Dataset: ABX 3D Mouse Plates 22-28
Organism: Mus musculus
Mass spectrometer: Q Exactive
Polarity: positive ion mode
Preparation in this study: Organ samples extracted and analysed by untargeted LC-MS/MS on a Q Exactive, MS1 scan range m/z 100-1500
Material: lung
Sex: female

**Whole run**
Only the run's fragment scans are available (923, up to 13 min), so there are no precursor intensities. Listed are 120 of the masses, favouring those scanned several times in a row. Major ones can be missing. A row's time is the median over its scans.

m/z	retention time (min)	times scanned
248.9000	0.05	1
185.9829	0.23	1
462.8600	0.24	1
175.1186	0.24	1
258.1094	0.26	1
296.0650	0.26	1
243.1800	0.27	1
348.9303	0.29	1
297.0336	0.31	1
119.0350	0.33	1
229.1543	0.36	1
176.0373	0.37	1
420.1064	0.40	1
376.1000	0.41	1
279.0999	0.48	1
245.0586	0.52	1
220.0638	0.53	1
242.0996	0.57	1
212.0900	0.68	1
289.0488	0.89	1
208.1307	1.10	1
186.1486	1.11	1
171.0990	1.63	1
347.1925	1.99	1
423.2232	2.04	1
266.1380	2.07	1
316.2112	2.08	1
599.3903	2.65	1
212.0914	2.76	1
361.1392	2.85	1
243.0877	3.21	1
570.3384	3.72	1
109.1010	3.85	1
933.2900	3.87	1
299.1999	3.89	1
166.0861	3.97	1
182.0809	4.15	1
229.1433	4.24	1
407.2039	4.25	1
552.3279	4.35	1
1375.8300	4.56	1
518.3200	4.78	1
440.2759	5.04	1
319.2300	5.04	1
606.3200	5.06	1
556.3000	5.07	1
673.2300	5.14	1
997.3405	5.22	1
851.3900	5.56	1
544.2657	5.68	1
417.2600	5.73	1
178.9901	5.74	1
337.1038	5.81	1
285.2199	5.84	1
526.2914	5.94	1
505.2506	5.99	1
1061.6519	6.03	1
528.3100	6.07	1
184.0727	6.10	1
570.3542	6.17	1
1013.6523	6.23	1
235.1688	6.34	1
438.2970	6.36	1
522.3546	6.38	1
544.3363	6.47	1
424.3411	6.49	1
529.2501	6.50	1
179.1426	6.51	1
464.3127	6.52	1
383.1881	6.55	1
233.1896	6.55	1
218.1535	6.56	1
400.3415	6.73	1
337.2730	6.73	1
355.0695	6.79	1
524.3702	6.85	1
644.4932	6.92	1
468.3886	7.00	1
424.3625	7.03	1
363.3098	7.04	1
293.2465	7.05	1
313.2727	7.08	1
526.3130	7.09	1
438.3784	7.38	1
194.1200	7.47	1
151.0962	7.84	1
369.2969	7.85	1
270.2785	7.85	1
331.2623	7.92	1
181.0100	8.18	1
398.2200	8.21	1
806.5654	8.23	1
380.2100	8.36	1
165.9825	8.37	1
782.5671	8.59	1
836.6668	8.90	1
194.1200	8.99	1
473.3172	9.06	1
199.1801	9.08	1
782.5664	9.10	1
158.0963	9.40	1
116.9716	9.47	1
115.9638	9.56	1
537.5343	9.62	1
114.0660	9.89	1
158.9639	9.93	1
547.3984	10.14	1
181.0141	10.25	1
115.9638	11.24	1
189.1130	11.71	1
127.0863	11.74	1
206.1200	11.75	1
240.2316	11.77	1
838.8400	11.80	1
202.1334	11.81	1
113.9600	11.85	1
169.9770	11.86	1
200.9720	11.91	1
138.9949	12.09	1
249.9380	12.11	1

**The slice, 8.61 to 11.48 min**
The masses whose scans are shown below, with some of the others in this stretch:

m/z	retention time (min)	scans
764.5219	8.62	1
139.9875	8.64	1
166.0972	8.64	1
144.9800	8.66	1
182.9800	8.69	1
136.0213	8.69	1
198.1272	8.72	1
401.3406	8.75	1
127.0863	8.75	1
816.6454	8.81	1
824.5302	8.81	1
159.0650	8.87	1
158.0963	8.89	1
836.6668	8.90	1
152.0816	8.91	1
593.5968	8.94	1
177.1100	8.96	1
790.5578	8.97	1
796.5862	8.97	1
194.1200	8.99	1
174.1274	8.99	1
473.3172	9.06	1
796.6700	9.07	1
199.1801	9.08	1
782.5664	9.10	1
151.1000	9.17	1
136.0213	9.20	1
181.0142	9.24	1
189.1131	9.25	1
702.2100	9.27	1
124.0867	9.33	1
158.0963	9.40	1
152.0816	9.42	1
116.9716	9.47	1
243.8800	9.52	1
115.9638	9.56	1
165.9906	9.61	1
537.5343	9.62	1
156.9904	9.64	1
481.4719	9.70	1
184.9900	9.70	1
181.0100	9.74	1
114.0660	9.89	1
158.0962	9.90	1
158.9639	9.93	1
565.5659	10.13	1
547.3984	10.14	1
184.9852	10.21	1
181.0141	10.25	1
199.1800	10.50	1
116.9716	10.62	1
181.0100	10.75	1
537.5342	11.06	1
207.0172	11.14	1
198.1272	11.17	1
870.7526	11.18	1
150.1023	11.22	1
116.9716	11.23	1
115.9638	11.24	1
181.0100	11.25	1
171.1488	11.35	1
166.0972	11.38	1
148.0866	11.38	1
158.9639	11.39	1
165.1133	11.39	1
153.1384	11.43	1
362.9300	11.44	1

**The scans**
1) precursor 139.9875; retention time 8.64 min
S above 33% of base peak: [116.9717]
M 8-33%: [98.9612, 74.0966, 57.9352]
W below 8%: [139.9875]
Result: Reads as nickel adduct ion (NiC4H6N2+). Estimated probability 0.60.

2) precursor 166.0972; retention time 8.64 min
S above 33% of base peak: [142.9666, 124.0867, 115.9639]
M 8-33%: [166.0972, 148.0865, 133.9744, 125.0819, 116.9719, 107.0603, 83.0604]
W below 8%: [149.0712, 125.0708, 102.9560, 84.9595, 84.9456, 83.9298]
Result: Ion formula probably C8H12N3O+. This scan alone may not settle the call. Much of the strong signal is not assigned to this ion.

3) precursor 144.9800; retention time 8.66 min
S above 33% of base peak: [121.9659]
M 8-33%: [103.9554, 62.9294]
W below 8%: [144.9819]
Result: Likely inorganic or metal-containing ion. This scan alone may not settle the call. Estimated probability 0.78.

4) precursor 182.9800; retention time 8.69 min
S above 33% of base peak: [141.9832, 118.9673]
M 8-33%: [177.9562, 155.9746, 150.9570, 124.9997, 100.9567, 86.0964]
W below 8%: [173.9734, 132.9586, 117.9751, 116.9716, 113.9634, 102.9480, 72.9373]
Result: Likely inorganic or metal-containing ion. Estimated probability 0.80.

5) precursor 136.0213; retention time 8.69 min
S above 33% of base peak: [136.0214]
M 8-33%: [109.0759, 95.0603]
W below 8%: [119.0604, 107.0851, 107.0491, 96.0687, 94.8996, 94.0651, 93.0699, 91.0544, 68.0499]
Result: No confident match or formula.

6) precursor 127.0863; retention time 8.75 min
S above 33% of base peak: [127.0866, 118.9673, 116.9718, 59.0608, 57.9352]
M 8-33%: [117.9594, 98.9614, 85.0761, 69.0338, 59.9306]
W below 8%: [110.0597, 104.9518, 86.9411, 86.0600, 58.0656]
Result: Likely formula C6H10N2O ([M+H]+, ion C6H11N2O+). Much of the strong signal is not assigned to this ion.

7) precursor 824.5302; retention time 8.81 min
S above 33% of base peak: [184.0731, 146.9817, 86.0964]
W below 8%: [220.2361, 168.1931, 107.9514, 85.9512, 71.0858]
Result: By mass alone: 86.0964 C5H12N+, 71.0858 C5H11+.

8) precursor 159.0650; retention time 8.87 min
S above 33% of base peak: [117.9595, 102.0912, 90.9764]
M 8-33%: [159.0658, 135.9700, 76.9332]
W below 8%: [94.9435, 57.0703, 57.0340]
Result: Likely inorganic or metal-containing ion. Estimated probability 0.80.

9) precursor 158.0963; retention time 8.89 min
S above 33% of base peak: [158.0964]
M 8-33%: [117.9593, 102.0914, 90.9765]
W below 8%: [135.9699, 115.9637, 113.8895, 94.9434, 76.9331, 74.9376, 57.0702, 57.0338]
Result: Likely inorganic or metal-containing ion. This scan alone may not settle the call. Estimated probability 0.78.

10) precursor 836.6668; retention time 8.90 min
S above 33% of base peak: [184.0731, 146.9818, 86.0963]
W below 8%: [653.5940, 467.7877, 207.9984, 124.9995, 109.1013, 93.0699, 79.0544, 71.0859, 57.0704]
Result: By mass alone: 109.1013 C8H13+, 86.0963 C5H12N+, 79.0544 C6H7+, 71.0859 C5H11+, 57.0704 C4H9+.

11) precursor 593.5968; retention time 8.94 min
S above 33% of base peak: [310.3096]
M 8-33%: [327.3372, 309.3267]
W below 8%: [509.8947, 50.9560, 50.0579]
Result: Likely CCCCCCCCCCCCCCCCCC(=O)NCCNC(=O)CCCCCCCCCCCCCCCCC or a close isomer (C38H76N2O2, [M+H]+). Estimated probability 0.74.
Peak assignments:
  m/z 327.3372 C20H43N2O+
  m/z 310.3096 C20H40NO+
  m/z 309.3267 C20H41N2+

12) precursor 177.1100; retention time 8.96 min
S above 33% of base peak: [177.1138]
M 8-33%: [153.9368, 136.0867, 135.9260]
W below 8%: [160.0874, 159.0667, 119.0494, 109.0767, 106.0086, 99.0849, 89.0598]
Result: Unassigned.

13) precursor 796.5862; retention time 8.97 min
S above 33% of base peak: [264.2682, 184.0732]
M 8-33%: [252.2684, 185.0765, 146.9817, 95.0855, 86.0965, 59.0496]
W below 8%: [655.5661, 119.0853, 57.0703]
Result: Ion formula probably C45H83NO8P+.
Peak assignments:
  m/z 655.5661 C43H75O4+ loss of C2H8NO4P
  m/z 264.2682 C18H34N+
  m/z 252.2684 C17H34N+
  m/z 184.0732 C5H15NO4P+
  m/z 119.0853 C9H11+
  m/z 95.0855 C7H11+
  m/z 86.0965 C5H12N+
  m/z 59.0496 C3H7O+
  m/z 57.0703 C4H9+

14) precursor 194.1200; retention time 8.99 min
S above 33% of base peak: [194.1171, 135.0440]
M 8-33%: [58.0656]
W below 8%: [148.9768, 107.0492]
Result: Likely formula C11H15NO2 ([M+H]+, ion C11H16NO2+). Estimated probability 0.87.
Peak assignments:
  m/z 194.1171 C11H16NO2+ precursor
  m/z 135.0440 C8H7O2+ loss of C3H9N
  m/z 107.0492 C7H7O+ loss of C4H9NO
  m/z 58.0656 C3H8N+ loss of C8H8O2
Chance of each structure for C11H15NO2 [M+H]+:
  Butyl 4-aminobenzoate, CCCCOC(=O)c1ccc(N)cc1 (0.36)
  pentyl pyridine-4-carboxylate, CCCCCOC(=O)c1ccncc1 (0.04)
  something else (0.60)

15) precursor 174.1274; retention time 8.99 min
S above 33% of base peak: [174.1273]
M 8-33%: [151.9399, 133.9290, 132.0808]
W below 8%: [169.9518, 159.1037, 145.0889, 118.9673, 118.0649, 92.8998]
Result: [M+H]+ of C12H15N, probably 2,2,4-Trimethyl-1,2-dihydroquinoline, CC1=CC(C)(C)Nc2ccccc21.

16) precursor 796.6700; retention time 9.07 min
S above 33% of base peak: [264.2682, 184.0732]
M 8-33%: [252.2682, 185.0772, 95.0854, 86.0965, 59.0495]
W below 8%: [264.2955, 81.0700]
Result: By mass alone: 95.0854 C7H11+, 86.0965 C5H12N+, 59.0495 C3H7O+.

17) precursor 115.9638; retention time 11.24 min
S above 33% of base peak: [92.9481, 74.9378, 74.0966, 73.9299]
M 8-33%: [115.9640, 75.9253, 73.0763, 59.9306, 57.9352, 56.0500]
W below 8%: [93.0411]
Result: Likely inorganic or metal-containing ion. Estimated probability 0.80.

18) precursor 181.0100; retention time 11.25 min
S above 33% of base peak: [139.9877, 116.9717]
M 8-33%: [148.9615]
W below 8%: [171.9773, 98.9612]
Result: Likely inorganic or metal-containing ion. Estimated probability 0.80.

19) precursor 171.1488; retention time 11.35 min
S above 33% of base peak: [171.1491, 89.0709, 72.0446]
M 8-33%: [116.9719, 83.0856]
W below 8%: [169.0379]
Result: Likely formula C9H18N2O ([M+H]+, ion C9H19N2O+). Estimated probability 0.89.
Peak assignments:
  m/z 171.1491 C9H19N2O+ precursor
  m/z 89.0709 C3H9N2O+ loss of C6H10
  m/z 83.0856 C6H11+ loss of C3H8N2O
  m/z 72.0446 C3H6NO+ loss of C6H13N
Chance of each structure for C9H18N2O [M+H]+:
  3-Cyclohexyl-1,1-dimethylurea, CN(C)C(=O)NC1CCCCC1 (0.19)
  something else (0.81)

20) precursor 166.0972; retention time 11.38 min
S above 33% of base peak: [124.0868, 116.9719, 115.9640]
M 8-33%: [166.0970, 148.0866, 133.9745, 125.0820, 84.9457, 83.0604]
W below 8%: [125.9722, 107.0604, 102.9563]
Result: Composition C8H12N3O+; not identified further. This scan alone may not settle the call. Much of the strong signal is not assigned to this ion.

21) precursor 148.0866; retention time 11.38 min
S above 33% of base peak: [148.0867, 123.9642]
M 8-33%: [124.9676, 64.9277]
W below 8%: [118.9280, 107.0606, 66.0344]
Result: Ion formula probably C8H10N3+.

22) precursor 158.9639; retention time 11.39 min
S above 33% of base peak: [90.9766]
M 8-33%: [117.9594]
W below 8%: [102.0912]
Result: Likely salt cluster ion. Estimated probability 0.80.

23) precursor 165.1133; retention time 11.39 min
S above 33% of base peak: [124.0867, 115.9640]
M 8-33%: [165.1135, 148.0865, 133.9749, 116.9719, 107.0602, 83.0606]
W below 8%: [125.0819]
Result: Ion formula probably C8H13N4+. This scan alone may not settle the call. Much of the strong signal is not assigned to this ion.

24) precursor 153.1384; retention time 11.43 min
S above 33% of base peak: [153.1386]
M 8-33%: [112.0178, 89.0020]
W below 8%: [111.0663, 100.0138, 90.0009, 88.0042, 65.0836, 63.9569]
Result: Ion formula probably C9H17N2+. This scan alone may not settle the call.

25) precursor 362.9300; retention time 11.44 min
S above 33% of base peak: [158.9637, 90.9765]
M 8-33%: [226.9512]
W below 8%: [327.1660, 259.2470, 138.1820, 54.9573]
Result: Likely salt cluster ion. Estimated probability 0.97.

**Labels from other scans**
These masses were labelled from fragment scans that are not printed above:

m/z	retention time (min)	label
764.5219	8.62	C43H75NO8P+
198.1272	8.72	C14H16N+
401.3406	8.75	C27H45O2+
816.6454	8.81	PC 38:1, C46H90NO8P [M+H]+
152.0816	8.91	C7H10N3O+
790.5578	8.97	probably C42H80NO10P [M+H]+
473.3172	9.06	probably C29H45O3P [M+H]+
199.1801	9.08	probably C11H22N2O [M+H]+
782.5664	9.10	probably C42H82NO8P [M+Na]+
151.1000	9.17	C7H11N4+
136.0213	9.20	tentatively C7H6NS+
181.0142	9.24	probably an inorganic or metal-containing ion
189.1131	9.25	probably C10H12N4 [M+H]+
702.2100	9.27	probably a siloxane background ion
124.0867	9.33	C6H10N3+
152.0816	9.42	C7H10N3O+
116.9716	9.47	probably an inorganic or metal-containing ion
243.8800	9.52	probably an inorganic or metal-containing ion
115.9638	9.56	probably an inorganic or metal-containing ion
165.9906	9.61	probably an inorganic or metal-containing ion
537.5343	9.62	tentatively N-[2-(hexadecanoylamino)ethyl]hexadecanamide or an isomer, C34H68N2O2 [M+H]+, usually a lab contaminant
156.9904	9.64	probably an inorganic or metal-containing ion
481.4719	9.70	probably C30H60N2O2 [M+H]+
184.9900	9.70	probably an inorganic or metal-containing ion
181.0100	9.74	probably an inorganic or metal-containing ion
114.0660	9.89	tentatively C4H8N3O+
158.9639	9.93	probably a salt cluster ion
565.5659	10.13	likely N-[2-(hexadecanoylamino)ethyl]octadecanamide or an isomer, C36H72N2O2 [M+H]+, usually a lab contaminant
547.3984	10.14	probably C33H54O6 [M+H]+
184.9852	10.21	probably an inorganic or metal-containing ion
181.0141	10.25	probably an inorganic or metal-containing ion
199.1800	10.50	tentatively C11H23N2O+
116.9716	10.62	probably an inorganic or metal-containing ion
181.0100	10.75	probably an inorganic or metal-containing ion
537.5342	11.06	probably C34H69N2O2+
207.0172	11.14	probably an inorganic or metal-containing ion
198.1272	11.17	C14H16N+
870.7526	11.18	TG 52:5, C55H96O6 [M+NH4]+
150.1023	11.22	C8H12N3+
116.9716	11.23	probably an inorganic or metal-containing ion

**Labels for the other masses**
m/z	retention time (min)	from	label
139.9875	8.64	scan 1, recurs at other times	probably a nickel adduct ion (perhaps background, or a peak's tail)
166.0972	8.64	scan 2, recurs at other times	tentatively C8H12N3O+ (the spectrum may be mixed) (perhaps background, or a peak's tail)
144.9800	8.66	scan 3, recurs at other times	probably an inorganic or metal-containing ion (perhaps background, or a peak's tail)
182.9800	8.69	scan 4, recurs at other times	probably an inorganic or metal-containing ion (perhaps background, or a peak's tail)
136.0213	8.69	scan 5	unknown
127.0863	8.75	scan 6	probably C6H10N2O [M+H]+ (the spectrum may be mixed)
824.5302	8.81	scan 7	unknown
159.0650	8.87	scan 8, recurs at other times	probably an inorganic or metal-containing ion (perhaps background, or a peak's tail)
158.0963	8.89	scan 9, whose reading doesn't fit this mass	unknown
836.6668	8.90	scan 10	unknown
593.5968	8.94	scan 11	likely CCCCCCCCCCCCCCCCCC(=O)NCCNC(=O)CCCCCCCCCCCCCCCCC or an isomer, C38H76N2O2 [M+H]+, usually a lab contaminant
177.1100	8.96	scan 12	unknown
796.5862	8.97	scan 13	tentatively C45H83NO8P+
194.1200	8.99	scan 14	probably C11H15NO2 [M+H]+
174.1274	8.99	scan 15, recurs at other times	likely 2,2,4-Trimethyl-1,2-dihydroquinoline, C12H15N [M+H]+, usually a lab contaminant (perhaps background, or a peak's tail)
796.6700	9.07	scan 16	unknown
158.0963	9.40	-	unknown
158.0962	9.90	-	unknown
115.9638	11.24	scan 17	probably an inorganic or metal-containing ion
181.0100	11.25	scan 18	probably an inorganic or metal-containing ion
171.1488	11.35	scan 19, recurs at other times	probably C9H18N2O [M+H]+ (perhaps background, or a peak's tail)
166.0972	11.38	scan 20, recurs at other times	probably C8H12N3O+ (the spectrum may be mixed) (perhaps background, or a peak's tail)
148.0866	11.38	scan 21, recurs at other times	tentatively C8H10N3+ (perhaps background, or a peak's tail)
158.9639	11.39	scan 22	probably a salt cluster ion
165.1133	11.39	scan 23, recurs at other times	tentatively C8H13N4+ (the spectrum may be mixed) (perhaps background, or a peak's tail)
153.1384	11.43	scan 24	tentatively C9H17N2+
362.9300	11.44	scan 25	probably a salt cluster ion